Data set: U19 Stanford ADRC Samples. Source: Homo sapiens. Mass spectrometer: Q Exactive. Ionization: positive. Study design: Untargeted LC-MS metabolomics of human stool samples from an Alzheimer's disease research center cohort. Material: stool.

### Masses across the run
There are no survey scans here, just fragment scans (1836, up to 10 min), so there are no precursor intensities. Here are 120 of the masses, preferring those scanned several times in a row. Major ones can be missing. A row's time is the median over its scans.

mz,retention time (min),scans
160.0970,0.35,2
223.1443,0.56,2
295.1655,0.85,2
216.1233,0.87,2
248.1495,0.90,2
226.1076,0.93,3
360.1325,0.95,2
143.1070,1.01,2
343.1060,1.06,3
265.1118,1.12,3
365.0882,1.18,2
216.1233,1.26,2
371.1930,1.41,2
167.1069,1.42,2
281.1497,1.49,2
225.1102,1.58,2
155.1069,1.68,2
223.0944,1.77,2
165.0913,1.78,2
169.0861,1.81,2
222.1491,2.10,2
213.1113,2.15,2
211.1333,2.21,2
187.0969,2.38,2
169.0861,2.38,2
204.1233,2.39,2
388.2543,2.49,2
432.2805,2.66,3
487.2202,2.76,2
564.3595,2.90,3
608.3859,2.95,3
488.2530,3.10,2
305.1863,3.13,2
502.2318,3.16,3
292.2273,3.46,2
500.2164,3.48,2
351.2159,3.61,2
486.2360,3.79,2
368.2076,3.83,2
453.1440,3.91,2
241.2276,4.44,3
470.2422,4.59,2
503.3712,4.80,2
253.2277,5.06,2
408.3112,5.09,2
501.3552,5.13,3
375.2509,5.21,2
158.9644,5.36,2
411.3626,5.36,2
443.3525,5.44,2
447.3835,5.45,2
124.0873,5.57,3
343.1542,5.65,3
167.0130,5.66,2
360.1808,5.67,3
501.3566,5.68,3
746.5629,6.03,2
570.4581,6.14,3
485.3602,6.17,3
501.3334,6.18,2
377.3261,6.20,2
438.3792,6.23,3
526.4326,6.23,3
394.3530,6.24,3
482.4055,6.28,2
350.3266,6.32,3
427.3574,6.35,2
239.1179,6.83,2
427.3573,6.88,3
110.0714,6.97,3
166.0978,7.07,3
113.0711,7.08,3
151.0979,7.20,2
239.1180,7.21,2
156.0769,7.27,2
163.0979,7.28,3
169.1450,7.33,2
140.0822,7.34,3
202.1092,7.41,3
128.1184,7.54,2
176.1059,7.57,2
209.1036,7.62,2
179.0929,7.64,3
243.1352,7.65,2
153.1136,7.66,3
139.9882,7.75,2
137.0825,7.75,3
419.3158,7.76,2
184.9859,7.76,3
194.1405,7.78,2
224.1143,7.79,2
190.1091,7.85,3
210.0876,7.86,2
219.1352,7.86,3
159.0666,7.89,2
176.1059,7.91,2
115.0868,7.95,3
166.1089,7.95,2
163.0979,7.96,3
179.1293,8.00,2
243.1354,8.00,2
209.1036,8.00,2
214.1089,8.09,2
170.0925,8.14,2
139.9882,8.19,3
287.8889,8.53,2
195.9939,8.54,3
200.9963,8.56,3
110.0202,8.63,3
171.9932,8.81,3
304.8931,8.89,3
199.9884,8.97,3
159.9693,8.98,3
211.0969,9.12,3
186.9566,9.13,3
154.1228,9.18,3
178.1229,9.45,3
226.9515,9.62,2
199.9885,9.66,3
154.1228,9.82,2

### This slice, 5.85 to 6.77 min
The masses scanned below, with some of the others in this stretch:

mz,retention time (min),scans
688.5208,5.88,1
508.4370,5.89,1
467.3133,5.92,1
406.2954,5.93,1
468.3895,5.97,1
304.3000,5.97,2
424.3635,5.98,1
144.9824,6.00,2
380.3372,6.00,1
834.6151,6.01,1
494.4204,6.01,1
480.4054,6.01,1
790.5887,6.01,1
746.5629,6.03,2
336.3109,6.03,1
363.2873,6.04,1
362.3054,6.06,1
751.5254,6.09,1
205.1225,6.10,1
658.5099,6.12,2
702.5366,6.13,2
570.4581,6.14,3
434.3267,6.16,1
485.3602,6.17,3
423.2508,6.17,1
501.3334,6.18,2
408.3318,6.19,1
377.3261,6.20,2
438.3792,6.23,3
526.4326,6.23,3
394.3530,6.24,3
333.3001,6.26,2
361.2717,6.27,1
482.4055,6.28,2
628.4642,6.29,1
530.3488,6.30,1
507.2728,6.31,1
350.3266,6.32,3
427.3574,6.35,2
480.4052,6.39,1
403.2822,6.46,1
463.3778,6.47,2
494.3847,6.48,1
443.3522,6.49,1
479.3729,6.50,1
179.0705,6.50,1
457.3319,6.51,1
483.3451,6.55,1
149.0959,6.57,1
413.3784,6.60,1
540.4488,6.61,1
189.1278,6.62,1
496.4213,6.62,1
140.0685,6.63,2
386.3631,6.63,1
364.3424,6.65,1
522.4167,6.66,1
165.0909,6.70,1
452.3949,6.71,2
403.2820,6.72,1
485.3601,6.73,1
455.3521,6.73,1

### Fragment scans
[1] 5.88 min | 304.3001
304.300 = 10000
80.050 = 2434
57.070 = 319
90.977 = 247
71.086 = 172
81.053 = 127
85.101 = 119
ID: [M]+ of C21H38N: Cetylpyridinium, CCCCCCCCCCCCCCCC[n+]1ccccc1, or an isomer much like it. Class: Pyridines and derivatives.
Assigned peaks: 57.070: C4H9+ | 71.086: C5H11+ | 80.050: C5H6N+ | 85.101: C6H13+ | 304.300: precursor

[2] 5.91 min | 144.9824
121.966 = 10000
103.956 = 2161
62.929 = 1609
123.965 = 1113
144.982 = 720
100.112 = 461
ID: Reads as inorganic or metal-containing ion.

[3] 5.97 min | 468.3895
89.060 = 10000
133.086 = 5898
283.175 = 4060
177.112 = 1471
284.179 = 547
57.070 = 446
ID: Ion C24H54NO7+, likely [M+NH4]+ of C24H50O7; structure open. Class: Organooxygen compounds.
Possible structures for C24H50O7 [M+NH4]+ (probability): Hexaethylene glycol monododecyl ether, CCCCCCCCCCCCOCCOCCOCCOCCOCCOCCO, p=38% | CCCCCCCCCCC(C)OCCOCCOCCOCCOCCOCCO (in silico), p=5% | something else, p=57%
Assigned peaks: 57.070: C4H9+ | 283.175: C12H27O7+

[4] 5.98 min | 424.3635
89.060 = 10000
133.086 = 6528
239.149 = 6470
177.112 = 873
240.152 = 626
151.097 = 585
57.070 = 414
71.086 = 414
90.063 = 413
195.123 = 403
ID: Likely Laureth-5, CCCCCCCCCCCCOCCOCCOCCOCCOCCO or a close isomer (C22H46O6, [M+NH4]+). Class: Organooxygen compounds.
Possible structures for C22H46O6 [M+NH4]+ (probability): Laureth-5, CCCCCCCCCCCCOCCOCCOCCOCCOCCO, p=49% | CCCCCCCCCCC(C)OCCOCCOCCOCCOCCO, p=17% | CCCCCCCCCC(CC)OCCOCCOCCOCCOCCO, p=9% | CCCCCCCC(CCCC)OCCOCCOCCOCCOCCO, p=4% | something else, p=21%
Assigned peaks: 57.070: C4H9+ | 71.086: C5H11+ | 151.097: C6H15O4+ | 195.123: C8H19O5+ | 239.149: C10H23O6+

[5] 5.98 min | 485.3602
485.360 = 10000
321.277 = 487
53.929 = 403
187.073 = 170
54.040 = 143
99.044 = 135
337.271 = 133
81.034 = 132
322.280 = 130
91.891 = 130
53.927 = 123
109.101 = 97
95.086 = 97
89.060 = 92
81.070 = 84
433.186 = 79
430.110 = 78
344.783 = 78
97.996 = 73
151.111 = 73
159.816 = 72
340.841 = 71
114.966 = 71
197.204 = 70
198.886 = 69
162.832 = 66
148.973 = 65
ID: Ion formula C29H50NaO4+; adduct and structure open. Another ion of the same compound would help confirm this.

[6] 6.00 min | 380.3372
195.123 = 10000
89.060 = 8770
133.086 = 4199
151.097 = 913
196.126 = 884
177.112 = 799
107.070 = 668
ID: [M+NH4]+ of C20H42O5; a weak lead is 3,6,9,12-Tetraoxatetracosan-1-ol, CCCCCCCCCCCCOCCOCCOCCOCCO or something close to it. Class: Organooxygen compounds.
Assigned peaks: 107.070: C4H11O3+ | 151.097: C6H15O4+ | 195.123: C8H19O5+

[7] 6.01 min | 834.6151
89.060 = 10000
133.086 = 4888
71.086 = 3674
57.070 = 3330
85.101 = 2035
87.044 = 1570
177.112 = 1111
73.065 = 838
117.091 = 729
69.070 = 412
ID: Ion C41H88NO15+, likely [M+NH4]+ of C41H84O15; structure open. Class: Organooxygen compounds.
Possible structures for C41H84O15 [M+NH4]+ (probability): CCCCCCCCCCCCCOCCOCCOCCOCCOCCOCCOCCOCCOCCOCCOCCOCCOCCOCCO, p=28% | CC(C)CCCCCCCCCCOCCOCCOCCOCCOCCOCCOCCOCCOCCOCCOCCOCCOCCOCCO, p=6% | something else, p=66%
Assigned peaks: 57.070: C4H9+ | 69.070: C5H9+ | 71.086: C5H11+ | 73.065: C4H9O+ | 85.101: C6H13+ | 87.044: C4H7O2+ | 89.060: C4H9O2+ | 117.091: C6H13O2+ | 133.086: C6H13O3+ | 177.112: C8H17O4+

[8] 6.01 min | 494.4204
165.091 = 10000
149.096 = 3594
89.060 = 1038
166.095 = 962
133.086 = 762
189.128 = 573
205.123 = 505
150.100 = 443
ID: Ion C30H56NO4+, likely [M+NH4]+ of C30H52O4; structure open. Class: Prenol lipids. This scan alone may not settle the call.
Assigned peaks: 149.096: C10H13O+ | 165.091: C10H13O2+ | 189.128: C13H17O+ | 205.123: C13H17O2+

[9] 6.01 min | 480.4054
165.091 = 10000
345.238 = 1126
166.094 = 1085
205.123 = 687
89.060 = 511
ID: Ion C29H54NO4+, likely [M+NH4]+ of C29H50O4; structure open. Class: Prenol lipids.
Assigned peaks: 165.091: C10H13O2+ | 205.123: C13H17O2+

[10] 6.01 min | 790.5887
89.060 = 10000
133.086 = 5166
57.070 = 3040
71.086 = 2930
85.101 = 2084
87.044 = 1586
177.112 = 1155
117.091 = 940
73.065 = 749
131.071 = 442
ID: Ion C39H84NO14+, likely [M+NH4]+ of C39H80O14; structure open. Class: Organooxygen compounds.
Possible structures for C39H80O14 [M+NH4]+ (probability): CCCCCCCCCCCCCOCCOCCOCCOCCOCCOCCOCCOCCOCCOCCOCCOCCOCCO, p=26% | CC(C)CCCCCCCCCCOCCOCCOCCOCCOCCOCCOCCOCCOCCOCCOCCOCCOCCO, p=5% | something else, p=69%
Assigned peaks: 57.070: C4H9+ | 71.086: C5H11+ | 73.065: C4H9O+ | 85.101: C6H13+ | 87.044: C4H7O2+ | 89.060: C4H9O2+ | 117.091: C6H13O2+ | 131.071: C6H11O3+ | 133.086: C6H13O3+ | 177.112: C8H17O4+

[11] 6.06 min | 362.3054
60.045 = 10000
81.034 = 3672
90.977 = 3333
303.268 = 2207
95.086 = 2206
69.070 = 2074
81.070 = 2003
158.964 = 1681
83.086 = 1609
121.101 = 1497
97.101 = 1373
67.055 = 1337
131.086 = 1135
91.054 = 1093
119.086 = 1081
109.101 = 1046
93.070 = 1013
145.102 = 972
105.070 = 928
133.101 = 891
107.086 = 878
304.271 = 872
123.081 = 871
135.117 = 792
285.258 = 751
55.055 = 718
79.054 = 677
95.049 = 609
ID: Ion formula C23H40NO2+; adduct and structure open.
Assigned peaks: 55.055: C4H7+ | 60.045: C2H6NO+ | 67.055: C5H7+ | 69.070: C5H9+ | 79.054: C6H7+ | 81.034: C5H5O+ | 81.070: C6H9+ | 83.086: C6H11+ | 91.054: C7H7+ | 93.070: C7H9+ | 95.049: C6H7O+ | 95.086: C7H11+ | 97.101: C7H13+ | 105.070: C8H9+ | 107.086: C8H11+ | 109.101: C8H13+ | 119.086: C9H11+ | 121.101: C9H13+ | 123.081: C8H11O+ | 131.086: C10H11+ | 133.101: C10H13+ | 135.117: C10H15+ | 145.102: C11H13+ | 285.258: C21H33+ | 303.268: C21H35O+

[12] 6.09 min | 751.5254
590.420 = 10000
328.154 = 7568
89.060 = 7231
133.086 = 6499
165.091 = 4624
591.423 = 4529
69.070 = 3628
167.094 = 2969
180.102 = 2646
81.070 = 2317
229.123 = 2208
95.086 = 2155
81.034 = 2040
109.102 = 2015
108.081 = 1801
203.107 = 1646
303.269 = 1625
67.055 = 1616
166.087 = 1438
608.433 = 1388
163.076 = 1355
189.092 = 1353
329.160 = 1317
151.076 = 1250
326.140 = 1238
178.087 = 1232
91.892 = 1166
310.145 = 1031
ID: Fragments with one fitting formula: 166.087 C9H12NO2+, 133.086 C6H13O3+, 109.102 C8H13+, 108.081 C7H10N+, 95.086 C7H11+, 89.060 C4H9O2+, 81.070 C6H9+, 81.034 C5H5O+, 69.070 C5H9+, 67.055 C5H7+. Commonly read as 133.086 (polyethylene glycol unit), 89.060 (polyethylene glycol unit), though other structures fit. Tentative formulas, best first: C38H76N2O10P+ 0.20.

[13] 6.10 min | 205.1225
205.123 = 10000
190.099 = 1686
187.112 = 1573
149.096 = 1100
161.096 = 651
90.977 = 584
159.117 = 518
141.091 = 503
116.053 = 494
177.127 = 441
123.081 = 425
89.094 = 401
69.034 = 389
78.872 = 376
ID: Ion formula C13H17O2+; adduct and structure open.
Assigned peaks: 69.034: C4H5O+ | 123.081: C8H11O+ | 141.091: C8H13O2+ | 149.096: C10H13O+ | 159.117: C12H15+ | 161.096: C11H13O+ | 177.127: C12H17O+ | 187.112: C13H15O+ | 190.099: C12H14O2+• | 205.123: precursor

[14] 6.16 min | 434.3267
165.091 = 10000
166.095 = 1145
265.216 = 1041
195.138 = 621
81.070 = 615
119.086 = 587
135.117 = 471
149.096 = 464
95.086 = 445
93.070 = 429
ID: Ion C26H44NO4+, likely [M+NH4]+ of C26H40O4; structure open.
Possible structures for C26H40O4 [M+NH4]+ (probability): CC(=CCCCCC(C)C(=O)O)CCCC1(C)CCc2c(C)c(O)c(C)c(C)c2O1, p=14% | Cc1c(C)c2c(c(C)c1OCC(=O)O)CCC(C)(C=CCC(C)CCCC(C)C)O2, p=4% | CC(=CCCC1(C)CCc2c(C)c(O)c(C)c(C)c2O1)CCCC(C)CCC(=O)O (in silico), p=3% | something else, p=79%
Assigned peaks: 81.070: C6H9+ | 93.070: C7H9+ | 95.086: C7H11+ | 119.086: C9H11+ | 135.117: C10H15+ | 149.096: C10H13O+ | 165.091: C10H13O2+ | 195.138: C12H19O2+ | 265.216: C17H29O2+

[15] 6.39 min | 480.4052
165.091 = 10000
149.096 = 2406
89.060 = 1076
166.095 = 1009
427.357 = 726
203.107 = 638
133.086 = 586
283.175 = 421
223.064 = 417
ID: Ion C29H54NO4+, likely [M+NH4]+ of C29H50O4; structure open. Class: Prenol lipids.
Possible structures for C29H50O4 [M+NH4]+ (probability): Cc1c(C)c2c(c(C)c1O)CC(O)C(C)(CCCC(C)CCCC(C)CCCC(C)CO)O2 (in silico), p=7% | Cc1c(C)c2c(c(C)c1O)CCC(C)(CCCC(C)CC(O)CC(C)CCCC(C)(C)O)O2, p=5% | Cc1c(C)c2c(c(C)c1O)CC(OO)C(C)(CCCC(C)CCCC(C)CCCC(C)C)O2, p=4% | Cc1c(C)c2c(c(C)c1O)CCC(C)(CCCC(C)CCCC(C)(O)CCCC(C)(C)O)O2, p=4% | something else, p=80%
Assigned peaks: 149.096: C10H13O+ | 165.091: C10H13O2+ | 203.107: C13H15O2+ | 427.357: C29H47O2+

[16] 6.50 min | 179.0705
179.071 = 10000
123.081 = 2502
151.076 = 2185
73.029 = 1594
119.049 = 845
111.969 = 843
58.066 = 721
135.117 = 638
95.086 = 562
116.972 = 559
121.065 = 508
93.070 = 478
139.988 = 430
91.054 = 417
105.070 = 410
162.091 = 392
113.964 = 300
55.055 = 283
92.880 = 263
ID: Ion formula C10H11O3+; adduct and structure open.
Assigned peaks: 55.055: C4H7+ | 73.029: C3H5O2+ | 91.054: C7H7+ | 93.070: C7H9+ | 95.086: C7H11+ | 105.070: C8H9+ | 119.049: C8H7O+ | 121.065: C8H9O+ | 123.081: C8H11O+ | 151.076: C9H11O2+ | 179.071: precursor

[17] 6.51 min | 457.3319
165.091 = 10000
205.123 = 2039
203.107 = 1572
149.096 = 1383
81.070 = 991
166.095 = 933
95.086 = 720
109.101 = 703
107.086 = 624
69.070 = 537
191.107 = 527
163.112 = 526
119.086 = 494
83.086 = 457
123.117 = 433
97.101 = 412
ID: Ion formula C29H45O4+; adduct and structure open. Class: Prenol lipids.
Assigned peaks: 69.070: C5H9+ | 81.070: C6H9+ | 83.086: C6H11+ | 95.086: C7H11+ | 97.101: C7H13+ | 107.086: C8H11+ | 109.101: C8H13+ | 119.086: C9H11+ | 123.117: C9H15+ | 149.096: C10H13O+ | 163.112: C11H15O+ | 165.091: C10H13O2+ | 191.107: C12H15O2+ | 203.107: C13H15O2+ | 205.123: C13H17O2+

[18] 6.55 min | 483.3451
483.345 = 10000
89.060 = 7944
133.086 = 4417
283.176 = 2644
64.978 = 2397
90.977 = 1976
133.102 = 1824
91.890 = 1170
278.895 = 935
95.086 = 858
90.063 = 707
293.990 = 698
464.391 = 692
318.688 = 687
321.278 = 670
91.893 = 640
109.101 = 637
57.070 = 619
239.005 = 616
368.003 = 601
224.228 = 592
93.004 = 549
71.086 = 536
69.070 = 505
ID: Ion formula C29H48NaO4+; adduct and structure open. Class: Prenol lipids. Another ion of the same compound would help confirm this.
Assigned peaks: 57.070: C4H9+ | 69.070: C5H9+ | 71.086: C5H11+ | 95.086: C7H11+ | 109.101: C8H13+ | 133.102: C10H13+ | 321.278: C21H37O2+ | 483.345: precursor

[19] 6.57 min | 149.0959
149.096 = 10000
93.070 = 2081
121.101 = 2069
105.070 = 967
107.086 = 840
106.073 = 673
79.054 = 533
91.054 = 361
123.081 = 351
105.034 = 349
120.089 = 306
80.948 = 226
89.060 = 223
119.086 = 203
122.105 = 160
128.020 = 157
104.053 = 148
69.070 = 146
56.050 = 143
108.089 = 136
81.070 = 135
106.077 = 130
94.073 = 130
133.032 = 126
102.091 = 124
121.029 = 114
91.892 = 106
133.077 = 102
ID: Ion formula C10H13O+; adduct and structure open. May be an in-source fragment.
Assigned peaks: 69.070: C5H9+ | 79.054: C6H7+ | 81.070: C6H9+ | 91.054: C7H7+ | 93.070: C7H9+ | 105.034: C7H5O+ | 105.070: C8H9+ | 107.086: C8H11+ | 119.086: C9H11+ | 121.101: C9H13+ | 123.081: C8H11O+ | 149.096: precursor

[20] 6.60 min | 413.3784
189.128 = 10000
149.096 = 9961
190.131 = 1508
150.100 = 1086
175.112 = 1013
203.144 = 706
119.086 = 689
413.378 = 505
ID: Ion formula C29H49O+; adduct and structure open. Class: Prenol lipids.
Assigned peaks: 119.086: C9H11+ | 149.096: C10H13O+ | 175.112: C12H15O+ | 189.128: C13H17O+ | 203.144: C14H19O+ | 413.378: precursor

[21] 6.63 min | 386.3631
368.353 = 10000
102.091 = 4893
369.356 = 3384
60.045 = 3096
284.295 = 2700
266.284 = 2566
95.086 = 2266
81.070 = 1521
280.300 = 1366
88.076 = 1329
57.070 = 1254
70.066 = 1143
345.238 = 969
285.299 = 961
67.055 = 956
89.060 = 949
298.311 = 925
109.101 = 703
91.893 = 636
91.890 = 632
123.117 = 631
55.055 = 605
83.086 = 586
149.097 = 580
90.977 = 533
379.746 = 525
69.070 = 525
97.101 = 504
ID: Probably Cer 23:0;O2, C23H47NO3, as [M+H]+.
Assigned peaks: 55.055: C4H7+ | 57.070: C4H9+ | 60.045: C2H6NO+ | 67.055: C5H7+ | 69.070: C5H9+ | 70.066: C4H8N+ | 81.070: C6H9+ | 83.086: C6H11+ | 88.076: C4H10NO+ | 95.086: C7H11+ | 97.101: C7H13+ | 102.091: C5H12NO+ | 109.101: C8H13+ | 123.117: C9H15+ | 149.097: C10H13O+ | 266.284: C18H36N+ | 280.300: C19H38N+ | 284.295: C18H38NO+ | 298.311: C19H40NO+ | 368.353: C23H46NO2+

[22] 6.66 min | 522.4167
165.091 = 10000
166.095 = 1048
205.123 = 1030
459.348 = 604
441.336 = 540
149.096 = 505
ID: Ion C31H56NO5+, likely [M+NH4]+ of C31H52O5; structure open. Class: Prenol lipids.
Assigned peaks: 149.096: C10H13O+ | 165.091: C10H13O2+ | 205.123: C13H17O2+ | 441.336: C29H45O3+ | 459.348: C29H47O4+

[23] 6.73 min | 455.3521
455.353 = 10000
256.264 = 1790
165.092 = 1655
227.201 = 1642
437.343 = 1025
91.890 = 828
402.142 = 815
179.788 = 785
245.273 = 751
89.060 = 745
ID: Tentative composition C30H47O3+.
Possible structures for C30H46O3 [M+H]+ (probability): CC(C)C1=C2C3CCC4C5(C)CCC(O)C(C)(C)C5CCC4(C)C3(C)CCC2(C=O)CC1=O, p=13% | CCC(C)=CCCC(C)=CCCC(C)=CCCC(C)(O)CCC1=C(C)C(=O)C(C)=C(C)C1=O, p=3% | something else, p=84%
Assigned peaks: 165.092: C10H13O2+ | 227.201: C14H27O2+ | 437.343: C30H45O2+ | 455.353: precursor

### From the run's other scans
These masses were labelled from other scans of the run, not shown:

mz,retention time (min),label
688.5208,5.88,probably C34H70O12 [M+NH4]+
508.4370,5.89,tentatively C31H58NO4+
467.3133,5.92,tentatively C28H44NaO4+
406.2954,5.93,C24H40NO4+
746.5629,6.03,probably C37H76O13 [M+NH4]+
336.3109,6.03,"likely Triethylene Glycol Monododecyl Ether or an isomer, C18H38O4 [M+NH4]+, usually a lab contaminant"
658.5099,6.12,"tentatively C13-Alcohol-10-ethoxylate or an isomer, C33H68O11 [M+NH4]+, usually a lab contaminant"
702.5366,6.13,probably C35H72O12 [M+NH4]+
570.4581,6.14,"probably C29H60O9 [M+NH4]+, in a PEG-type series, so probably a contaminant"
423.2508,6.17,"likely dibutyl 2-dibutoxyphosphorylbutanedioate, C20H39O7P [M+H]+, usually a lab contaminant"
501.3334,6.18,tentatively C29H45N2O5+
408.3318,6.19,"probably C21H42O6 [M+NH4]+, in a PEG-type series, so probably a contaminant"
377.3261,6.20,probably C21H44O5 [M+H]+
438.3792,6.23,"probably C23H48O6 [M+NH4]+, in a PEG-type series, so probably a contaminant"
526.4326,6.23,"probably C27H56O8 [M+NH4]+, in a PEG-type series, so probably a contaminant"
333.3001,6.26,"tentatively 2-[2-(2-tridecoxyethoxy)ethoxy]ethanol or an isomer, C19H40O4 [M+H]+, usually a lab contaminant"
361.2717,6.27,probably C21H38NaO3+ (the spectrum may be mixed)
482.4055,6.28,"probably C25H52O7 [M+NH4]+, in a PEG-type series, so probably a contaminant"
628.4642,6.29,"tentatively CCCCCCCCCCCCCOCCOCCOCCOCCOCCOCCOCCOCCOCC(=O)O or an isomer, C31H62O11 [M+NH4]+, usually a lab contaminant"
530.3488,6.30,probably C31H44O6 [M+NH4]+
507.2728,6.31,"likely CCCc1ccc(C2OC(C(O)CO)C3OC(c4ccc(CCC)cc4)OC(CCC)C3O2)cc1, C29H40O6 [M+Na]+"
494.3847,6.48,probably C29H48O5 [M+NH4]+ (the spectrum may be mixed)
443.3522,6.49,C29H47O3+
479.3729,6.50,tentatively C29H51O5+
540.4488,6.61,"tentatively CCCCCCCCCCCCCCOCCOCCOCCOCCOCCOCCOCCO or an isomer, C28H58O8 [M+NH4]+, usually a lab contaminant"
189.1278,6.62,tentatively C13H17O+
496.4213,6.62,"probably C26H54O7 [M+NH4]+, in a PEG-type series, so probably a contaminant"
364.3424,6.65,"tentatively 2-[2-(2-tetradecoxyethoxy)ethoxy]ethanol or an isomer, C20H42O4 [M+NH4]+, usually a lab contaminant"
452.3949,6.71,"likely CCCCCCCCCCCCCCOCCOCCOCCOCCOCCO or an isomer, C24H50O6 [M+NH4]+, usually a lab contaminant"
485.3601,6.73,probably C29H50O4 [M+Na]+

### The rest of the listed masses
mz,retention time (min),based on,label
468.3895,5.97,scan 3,"probably C24H50O7 [M+NH4]+, in a PEG-type series, so probably a contaminant"
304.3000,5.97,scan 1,"Cetylpyridinium or an isomer, C21H38N [M]+, usually a lab contaminant"
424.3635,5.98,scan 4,"likely Laureth-5 or an isomer, C22H46O6 [M+NH4]+, usually a lab contaminant"
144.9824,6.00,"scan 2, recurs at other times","probably an inorganic or metal-containing ion (perhaps background, or a peak's tail)"
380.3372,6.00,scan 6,"tentatively 3,6,9,12-Tetraoxatetracosan-1-ol or an isomer, C20H42O5 [M+NH4]+, usually a lab contaminant"
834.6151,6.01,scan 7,probably C41H84O15 [M+NH4]+
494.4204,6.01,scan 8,probably C30H52O4 [M+NH4]+
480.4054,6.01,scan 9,probably C29H50O4 [M+NH4]+
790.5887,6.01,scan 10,probably C39H80O14 [M+NH4]+
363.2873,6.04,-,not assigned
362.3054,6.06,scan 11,C23H40NO2+
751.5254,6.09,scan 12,not assigned
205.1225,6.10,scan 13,C13H17O2+
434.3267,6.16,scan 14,probably C26H40O4 [M+NH4]+
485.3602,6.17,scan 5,probably C29H50NaO4+
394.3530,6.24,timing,probably [M+NH4]+ of the molecule that gives 377.3261 (C21H44O5)
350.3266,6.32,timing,"probably [M+NH4]+ of the molecule that gives 333.3001 (tentatively 2-[2-(2-tridecoxyethoxy)ethoxy]ethanol or an isomer), usually a lab contaminant"
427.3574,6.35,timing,probably [M+H-2H2O]+ of the molecule that gives 480.4052 (C29H50O4)
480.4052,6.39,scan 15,probably C29H50O4 [M+NH4]+
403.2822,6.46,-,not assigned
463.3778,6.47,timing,probably [M+H]+ of the molecule that gives 480.4052 (C29H50O4)
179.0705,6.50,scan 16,C10H11O3+
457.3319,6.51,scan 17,C29H45O4+
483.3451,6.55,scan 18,probably C29H48NaO4+
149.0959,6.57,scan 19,C10H13O+
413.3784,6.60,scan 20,C29H49O+
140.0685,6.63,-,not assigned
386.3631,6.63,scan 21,"likely Cer 23:0;O2, C23H47NO3 [M+H]+"
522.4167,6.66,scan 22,probably C31H52O5 [M+NH4]+
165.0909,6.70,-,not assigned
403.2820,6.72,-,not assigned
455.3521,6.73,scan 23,tentatively C30H47O3+

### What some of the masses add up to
- At 6.20 min, 2 masses probably come from one molecule, C21H44O5: 377.3261 [M+H]+ and 394.3530 [M+NH4]+.
- At 6.26 min, 2 masses probably come from one molecule, tentatively 2-[2-(2-tridecoxyethoxy)ethoxy]ethanol or an isomer (C19H40O4), usually a lab contaminant: 333.3001 [M+H]+ and 350.3266 [M+NH4]+.
- At 6.39 min, 3 masses probably come from one molecule, C29H50O4: 480.4052 [M+NH4]+, 463.3778 [M+H]+ and 427.3574 [M+H-2H2O]+.